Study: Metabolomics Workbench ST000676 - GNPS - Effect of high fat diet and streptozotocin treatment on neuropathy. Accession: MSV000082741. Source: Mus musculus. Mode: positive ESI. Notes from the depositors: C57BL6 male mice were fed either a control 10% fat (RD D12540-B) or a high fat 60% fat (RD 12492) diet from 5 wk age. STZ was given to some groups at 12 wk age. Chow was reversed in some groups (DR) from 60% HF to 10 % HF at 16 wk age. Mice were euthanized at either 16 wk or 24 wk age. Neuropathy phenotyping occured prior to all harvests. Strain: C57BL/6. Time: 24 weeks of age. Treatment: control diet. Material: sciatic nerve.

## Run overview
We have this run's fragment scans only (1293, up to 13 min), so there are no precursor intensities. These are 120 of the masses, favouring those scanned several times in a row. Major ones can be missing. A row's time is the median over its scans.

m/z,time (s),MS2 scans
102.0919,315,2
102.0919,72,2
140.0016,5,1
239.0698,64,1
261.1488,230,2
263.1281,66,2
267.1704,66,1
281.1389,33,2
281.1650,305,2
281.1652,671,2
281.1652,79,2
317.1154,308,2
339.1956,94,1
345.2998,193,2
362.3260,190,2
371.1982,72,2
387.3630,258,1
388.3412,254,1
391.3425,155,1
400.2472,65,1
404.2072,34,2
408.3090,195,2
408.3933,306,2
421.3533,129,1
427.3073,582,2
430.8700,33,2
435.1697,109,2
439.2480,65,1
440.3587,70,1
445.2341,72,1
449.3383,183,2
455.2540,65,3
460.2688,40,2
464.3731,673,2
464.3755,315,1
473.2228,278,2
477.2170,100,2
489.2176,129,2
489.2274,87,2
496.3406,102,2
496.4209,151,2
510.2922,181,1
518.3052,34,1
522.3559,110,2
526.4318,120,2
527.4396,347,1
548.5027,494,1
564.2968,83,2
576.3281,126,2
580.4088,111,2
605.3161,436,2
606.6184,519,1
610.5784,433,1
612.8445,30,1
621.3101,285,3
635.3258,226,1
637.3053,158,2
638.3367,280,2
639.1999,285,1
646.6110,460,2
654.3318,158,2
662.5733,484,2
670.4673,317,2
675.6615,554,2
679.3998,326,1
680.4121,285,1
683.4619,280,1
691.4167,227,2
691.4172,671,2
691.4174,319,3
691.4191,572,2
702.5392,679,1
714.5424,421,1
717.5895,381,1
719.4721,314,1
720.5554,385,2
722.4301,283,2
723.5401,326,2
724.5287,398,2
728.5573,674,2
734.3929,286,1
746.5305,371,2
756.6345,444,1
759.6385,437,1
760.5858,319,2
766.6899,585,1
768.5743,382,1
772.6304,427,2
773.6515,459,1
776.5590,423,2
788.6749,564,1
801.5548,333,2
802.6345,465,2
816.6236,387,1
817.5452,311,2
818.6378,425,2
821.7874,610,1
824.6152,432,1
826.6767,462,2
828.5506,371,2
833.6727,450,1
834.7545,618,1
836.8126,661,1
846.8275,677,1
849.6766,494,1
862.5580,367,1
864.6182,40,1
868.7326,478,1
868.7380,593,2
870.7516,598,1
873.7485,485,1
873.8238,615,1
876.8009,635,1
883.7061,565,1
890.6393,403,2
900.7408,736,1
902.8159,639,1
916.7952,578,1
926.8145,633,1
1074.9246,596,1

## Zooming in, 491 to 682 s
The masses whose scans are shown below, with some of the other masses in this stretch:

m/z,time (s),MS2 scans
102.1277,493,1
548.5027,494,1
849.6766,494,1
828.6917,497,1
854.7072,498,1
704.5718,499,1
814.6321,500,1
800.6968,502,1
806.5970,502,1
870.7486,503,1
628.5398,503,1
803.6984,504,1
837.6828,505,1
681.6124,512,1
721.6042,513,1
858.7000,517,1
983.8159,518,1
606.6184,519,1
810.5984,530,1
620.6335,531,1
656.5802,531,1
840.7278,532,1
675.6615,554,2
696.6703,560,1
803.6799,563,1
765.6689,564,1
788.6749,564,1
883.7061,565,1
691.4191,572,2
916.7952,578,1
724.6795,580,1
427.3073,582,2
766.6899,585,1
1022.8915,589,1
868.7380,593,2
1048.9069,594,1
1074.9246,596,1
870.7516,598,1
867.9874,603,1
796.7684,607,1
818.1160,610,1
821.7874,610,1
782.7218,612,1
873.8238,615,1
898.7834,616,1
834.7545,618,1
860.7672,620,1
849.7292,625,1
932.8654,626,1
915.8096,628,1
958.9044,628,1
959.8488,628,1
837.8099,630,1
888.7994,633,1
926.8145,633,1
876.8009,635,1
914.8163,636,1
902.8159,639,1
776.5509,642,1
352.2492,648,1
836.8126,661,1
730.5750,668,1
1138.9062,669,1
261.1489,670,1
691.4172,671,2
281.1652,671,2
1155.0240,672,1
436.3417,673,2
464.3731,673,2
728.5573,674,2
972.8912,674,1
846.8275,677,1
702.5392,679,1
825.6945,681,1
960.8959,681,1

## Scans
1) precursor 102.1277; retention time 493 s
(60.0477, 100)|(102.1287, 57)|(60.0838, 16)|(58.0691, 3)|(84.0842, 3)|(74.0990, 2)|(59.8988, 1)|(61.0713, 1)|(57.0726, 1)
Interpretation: Tentative composition C6H16N+.

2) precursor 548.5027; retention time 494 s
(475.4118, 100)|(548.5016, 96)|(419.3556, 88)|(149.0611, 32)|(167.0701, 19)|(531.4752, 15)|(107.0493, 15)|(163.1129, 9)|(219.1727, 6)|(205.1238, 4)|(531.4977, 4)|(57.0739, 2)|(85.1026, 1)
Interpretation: Likely Irganox 1076, CCCCCCCCCCCCCCCCCCOC(=O)CCc1cc(C(C)(C)C)c(O)c(C(C)(C)C)c1 or a close isomer (C35H62O3, [M+NH4]+). Estimated probability 0.77.
Assigned peaks:
  548.5016 precursor
  531.4752 C35H63O3+
  475.4118 C31H55O3+
  419.3556 C27H47O3+
  219.1727 C15H23O+
  205.1238 C13H17O2+
  167.0701 C9H11O3+
  163.1129 C11H15O+
  107.0493 C7H7O+

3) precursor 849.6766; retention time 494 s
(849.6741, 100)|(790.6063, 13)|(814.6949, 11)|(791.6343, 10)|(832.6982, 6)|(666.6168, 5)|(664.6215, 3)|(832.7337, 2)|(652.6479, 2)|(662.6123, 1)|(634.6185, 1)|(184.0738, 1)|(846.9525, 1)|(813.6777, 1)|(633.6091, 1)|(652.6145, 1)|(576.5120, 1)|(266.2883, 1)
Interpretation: Likely the lipid SM 43:2;O2 (C48H95N2O6P, [M+Na]+). A better scan would help confirm this. Estimated probability 0.78.
Assigned peaks:
  849.6741 precursor
  790.6063 C45H86NNaO6P+
  576.5120 C33H71NO4P+

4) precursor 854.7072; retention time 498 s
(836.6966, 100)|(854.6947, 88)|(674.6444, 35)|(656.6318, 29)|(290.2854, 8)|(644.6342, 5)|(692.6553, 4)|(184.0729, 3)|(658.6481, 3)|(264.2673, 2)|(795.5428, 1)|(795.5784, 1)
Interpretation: A weak lead: HexCer 44:2;O3, C50H95NO9, [M+H]+. Estimated probability 0.51.
Assigned peaks:
  836.6966 C50H94NO8+
  692.6553 C44H86NO4+
  674.6444 C44H84NO3+
  656.6318 C44H82NO2+
  644.6342 C43H82NO2+
  290.2854 C20H36N+

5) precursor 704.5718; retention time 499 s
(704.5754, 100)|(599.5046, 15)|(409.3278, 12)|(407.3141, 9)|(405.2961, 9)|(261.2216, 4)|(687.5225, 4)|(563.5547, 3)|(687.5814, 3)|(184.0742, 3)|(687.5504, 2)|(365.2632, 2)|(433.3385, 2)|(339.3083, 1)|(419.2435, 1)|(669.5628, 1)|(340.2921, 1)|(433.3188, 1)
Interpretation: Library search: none. Formula: undetermined. Neutral losses: NH3 to 687.5504, C2H8NO4P to 563.5547.

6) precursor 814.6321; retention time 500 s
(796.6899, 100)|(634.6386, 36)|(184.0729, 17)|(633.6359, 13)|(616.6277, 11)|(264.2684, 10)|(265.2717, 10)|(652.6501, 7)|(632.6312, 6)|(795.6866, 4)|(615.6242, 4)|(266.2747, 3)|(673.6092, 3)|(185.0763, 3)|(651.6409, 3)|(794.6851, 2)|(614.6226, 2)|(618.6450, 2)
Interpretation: Tentative composition C46H89NO8P+.

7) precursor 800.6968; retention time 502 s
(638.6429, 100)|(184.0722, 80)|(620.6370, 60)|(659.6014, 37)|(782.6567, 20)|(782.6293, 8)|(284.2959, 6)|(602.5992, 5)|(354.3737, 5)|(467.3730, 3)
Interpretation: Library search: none. Formula: undetermined. Neutral losses: C6H10O5 to 638.6429, C6H12O6 to 620.6370.

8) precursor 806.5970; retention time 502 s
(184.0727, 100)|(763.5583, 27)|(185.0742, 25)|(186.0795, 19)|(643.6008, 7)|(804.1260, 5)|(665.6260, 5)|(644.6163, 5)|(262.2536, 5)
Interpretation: Tentative composition C45H86NNaO7P+. This ion alone may not settle the call. Estimated probability 0.78.
Assigned peaks:
  763.5583 C43H81NaO7P+
  665.6260 C44H82NaO2+
  262.2536 C18H32N+

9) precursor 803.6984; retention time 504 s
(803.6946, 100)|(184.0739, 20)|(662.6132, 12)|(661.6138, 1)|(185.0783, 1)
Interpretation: Likely the lipid SM 41:0;O2 (C46H95N2O6P, [M+H]+). A better scan would help confirm this. Estimated probability 0.84.
Assigned peaks:
  803.6946 precursor
  184.0739 C5H15NO4P+

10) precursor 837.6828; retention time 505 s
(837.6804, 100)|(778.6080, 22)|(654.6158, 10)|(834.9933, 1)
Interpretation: Likely the lipid SM 42:1;O2 (C47H95N2O6P, [M+Na]+). Estimated probability 0.84.
Assigned peaks:
  837.6804 precursor
  778.6080 C44H86NNaO6P+

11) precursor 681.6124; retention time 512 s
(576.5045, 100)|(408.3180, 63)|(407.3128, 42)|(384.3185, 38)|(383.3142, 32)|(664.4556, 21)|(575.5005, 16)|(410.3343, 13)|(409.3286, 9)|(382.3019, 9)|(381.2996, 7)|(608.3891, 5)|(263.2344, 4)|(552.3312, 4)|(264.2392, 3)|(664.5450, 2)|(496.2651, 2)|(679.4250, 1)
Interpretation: Composition C41H81N2O5+; not identified further. This ion alone may not settle the call.

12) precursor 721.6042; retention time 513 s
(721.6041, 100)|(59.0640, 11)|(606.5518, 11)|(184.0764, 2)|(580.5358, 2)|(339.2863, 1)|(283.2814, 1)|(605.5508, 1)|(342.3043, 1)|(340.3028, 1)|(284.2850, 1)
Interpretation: Tentative composition C43H81N2O6+. This ion alone may not settle the call.

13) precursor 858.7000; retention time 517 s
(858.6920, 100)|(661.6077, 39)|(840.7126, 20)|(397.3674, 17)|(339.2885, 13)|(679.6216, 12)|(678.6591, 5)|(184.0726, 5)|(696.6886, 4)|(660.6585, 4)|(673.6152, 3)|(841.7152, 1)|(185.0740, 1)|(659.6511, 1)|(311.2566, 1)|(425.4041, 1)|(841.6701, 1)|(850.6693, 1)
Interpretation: Tentative composition C49H97NO8P+. A better scan would help confirm this. Estimated probability 0.73.
Assigned peaks:
  858.6920 precursor
  696.6886 C44H90NO4+
  679.6216 C43H83O5+
  678.6591 C47H84NO+
  673.6152 C44H81O4+
  397.3674 C25H49O3+
  339.2885 C21H39O3+
  184.0726 C5H15NO4P+

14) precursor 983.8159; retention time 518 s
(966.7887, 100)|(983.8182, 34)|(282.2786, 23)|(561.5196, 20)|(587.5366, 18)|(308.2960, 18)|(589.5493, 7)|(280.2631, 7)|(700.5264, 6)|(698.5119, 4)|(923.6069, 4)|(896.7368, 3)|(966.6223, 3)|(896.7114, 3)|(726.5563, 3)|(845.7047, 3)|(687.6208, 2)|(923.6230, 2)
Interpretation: Tentative composition C57H112N2O8P+. This ion alone may not settle the call. Estimated probability 0.55.
Assigned peaks:
  983.8182 precursor
  966.7887 C57H109NO8P+
  700.5264 C39H75NO7P+
  308.2960 C20H38NO+
  282.2786 C18H36NO+
  280.2631 C18H34NO+

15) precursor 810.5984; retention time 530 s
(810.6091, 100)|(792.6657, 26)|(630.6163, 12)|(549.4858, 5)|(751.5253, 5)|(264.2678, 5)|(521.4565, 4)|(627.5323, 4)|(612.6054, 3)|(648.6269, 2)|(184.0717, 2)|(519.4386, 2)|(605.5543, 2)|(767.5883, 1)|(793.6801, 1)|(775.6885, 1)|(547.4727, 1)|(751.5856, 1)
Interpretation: Tentative composition C44H86NNaO8P+. Estimated probability 0.60.
Assigned peaks:
  767.5883 C43H85NaO7P+
  751.5253 C41H77NaO8P+

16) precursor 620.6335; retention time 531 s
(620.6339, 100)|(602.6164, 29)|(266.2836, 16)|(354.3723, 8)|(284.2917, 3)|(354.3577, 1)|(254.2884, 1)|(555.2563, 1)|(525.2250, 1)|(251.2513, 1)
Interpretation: Composition C41H82NO2+; not identified further. A better scan would help confirm this.

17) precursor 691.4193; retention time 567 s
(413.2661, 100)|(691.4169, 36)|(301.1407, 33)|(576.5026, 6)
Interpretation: Tentative composition C40H60NaO8+. A better scan would help confirm this. Estimated probability 0.77.
Assigned peaks:
  691.4169 precursor
  301.1407 C16H22NaO4+

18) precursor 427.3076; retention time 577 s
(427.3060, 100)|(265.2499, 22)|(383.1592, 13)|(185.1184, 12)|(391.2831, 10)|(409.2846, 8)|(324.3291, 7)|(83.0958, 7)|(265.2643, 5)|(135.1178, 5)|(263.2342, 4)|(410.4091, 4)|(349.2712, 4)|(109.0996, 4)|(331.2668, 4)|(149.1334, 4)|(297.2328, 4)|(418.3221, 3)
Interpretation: Tentative composition C24H43O6+. A better scan would help confirm this.

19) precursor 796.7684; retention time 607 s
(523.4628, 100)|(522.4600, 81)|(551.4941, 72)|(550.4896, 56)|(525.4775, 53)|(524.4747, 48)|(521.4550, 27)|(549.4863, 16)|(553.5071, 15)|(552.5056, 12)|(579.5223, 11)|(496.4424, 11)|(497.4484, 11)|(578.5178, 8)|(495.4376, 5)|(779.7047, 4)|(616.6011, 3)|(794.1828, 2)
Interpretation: Tentative composition C50H102NO5+. Much of the strong signal is not assigned to this ion.

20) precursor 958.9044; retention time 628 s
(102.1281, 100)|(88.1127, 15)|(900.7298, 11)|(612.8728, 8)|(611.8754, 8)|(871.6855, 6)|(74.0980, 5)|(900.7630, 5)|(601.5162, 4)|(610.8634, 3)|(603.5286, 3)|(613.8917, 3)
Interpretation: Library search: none. Formula: undetermined. Low-mass fragments fit 102.1281 C6H16N+, 88.1127 C5H14N+.

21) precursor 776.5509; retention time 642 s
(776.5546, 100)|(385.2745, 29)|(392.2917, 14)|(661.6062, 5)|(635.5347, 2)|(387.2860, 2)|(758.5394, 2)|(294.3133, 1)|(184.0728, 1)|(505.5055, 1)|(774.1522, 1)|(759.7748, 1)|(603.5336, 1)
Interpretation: A weak lead: PE O-40:7, C45H78NO7P, [M+H]+. Estimated probability 0.50.
Assigned peaks:
  776.5546 precursor
  294.3133 C20H40N+
  184.0728 C5H15NO4P+

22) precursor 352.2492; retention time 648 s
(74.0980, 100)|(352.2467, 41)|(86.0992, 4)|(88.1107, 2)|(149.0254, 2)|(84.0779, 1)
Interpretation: Composition C20H34NO4+; not identified further. A better scan would help confirm this.

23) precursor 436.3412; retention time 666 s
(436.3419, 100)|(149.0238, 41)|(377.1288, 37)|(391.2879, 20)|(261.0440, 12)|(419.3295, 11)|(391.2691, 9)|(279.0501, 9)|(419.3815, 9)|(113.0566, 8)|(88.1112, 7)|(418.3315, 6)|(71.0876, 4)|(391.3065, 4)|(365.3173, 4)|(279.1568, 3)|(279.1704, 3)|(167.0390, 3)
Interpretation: Composition C26H46NO4+; not identified further. A better scan would help confirm this.

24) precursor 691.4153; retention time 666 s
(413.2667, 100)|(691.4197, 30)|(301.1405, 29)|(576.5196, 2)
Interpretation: Tentative composition C40H60NaO8+. A better scan would help confirm this. Estimated probability 0.89.
Assigned peaks:
  691.4197 precursor
  301.1405 C16H22NaO4+

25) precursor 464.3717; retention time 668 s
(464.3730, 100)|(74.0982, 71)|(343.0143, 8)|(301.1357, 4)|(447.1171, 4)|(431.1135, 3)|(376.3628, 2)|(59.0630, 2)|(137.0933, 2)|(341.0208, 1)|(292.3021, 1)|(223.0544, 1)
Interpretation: Tentative composition C28H50NO4+. A better scan would help confirm this.

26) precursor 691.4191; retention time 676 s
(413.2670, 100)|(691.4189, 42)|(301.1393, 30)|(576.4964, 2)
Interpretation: Tentative composition C40H60NaO8+. A better scan would help confirm this. Estimated probability 0.89.
Assigned peaks:
  691.4189 precursor
  301.1393 C16H22NaO4+

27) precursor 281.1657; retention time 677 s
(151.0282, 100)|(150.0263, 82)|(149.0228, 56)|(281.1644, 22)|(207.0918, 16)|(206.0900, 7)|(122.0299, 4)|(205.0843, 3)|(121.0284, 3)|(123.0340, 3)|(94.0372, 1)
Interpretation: Tentative composition C16H23O4+. What was isolated is the M+2 isotope of that ion.

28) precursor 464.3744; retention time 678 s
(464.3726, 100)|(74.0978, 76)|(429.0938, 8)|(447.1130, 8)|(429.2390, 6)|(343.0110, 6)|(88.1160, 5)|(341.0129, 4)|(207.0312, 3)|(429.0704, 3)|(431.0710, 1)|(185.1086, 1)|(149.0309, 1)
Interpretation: Tentative composition C28H50NO4+. Estimated probability 0.76.
Assigned peaks:
  464.3726 precursor
  74.0978 C4H12N+

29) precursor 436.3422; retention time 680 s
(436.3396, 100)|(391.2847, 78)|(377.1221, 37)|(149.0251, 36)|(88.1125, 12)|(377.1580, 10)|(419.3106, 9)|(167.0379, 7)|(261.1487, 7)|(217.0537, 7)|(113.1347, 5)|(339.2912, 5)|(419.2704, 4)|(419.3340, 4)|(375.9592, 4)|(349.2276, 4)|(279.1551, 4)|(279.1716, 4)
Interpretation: Composition C26H46NO4+; not identified further. A better scan would help confirm this.

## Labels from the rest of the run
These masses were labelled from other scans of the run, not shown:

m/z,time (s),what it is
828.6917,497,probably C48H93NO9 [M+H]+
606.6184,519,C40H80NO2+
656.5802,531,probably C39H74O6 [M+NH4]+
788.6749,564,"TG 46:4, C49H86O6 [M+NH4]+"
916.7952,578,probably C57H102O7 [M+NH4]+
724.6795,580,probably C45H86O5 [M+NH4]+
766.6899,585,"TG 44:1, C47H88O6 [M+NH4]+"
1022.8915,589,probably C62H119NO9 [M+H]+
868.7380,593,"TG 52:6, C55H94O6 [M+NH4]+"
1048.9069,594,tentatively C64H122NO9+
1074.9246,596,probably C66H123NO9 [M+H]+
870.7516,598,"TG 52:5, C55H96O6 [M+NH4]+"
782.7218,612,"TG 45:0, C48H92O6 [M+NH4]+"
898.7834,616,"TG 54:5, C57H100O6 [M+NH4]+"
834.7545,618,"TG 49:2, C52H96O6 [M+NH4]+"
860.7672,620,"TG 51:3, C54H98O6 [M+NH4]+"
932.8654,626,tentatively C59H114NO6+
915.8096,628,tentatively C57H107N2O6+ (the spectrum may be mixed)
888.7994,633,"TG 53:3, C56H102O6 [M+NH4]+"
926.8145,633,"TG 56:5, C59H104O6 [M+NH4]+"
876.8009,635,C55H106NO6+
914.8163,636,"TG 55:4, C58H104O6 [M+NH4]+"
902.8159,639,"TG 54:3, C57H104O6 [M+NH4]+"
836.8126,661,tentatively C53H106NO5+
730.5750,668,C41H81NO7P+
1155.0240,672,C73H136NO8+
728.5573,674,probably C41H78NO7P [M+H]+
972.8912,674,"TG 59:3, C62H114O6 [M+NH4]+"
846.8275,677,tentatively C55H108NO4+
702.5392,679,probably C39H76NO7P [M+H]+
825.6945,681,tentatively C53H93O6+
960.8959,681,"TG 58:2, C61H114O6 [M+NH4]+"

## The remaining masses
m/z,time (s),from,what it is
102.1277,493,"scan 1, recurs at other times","tentatively C6H16N+ (perhaps background, or a peak's tail)"
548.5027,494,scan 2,"likely Irganox 1076 or an isomer, C35H62O3 [M+NH4]+, usually a lab contaminant"
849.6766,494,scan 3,"likely SM 43:2;O2, C48H95N2O6P [M+Na]+"
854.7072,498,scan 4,"tentatively HexCer 44:2;O3, C50H95NO9 [M+H]+"
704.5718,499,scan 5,no label
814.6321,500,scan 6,tentatively C46H89NO8P+
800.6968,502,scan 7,no label
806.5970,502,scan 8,tentatively C45H86NNaO7P+
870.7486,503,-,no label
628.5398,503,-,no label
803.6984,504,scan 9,"likely SM 41:0;O2, C46H95N2O6P [M+H]+"
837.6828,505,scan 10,"likely SM 42:1;O2, C47H95N2O6P [M+Na]+"
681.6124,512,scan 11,probably C41H81N2O5+
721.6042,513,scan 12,tentatively C43H81N2O6+
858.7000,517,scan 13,tentatively C49H97NO8P+
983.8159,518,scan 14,tentatively C57H112N2O8P+
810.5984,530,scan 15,tentatively C44H86NNaO8P+
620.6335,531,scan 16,probably C41H82NO2+
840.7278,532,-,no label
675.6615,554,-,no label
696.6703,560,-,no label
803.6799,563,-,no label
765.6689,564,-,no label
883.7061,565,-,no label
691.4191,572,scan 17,tentatively C40H60NaO8+
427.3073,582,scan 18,tentatively C24H43O6+
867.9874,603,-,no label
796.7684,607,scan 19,tentatively C50H102NO5+ (the spectrum may be mixed)
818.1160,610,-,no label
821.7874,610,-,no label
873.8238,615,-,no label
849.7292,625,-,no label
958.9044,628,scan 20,no label
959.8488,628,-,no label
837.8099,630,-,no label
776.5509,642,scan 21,"tentatively PE O-40:7, C45H78NO7P [M+H]+"
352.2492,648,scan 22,probably C20H34NO4+
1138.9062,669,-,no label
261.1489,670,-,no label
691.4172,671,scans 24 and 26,tentatively C40H60NaO8+
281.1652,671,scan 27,perhaps an isotope peak of C16H23O4+
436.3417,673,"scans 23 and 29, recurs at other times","probably C26H46NO4+ (perhaps background, or a peak's tail)"
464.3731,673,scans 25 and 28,tentatively C28H50NO4+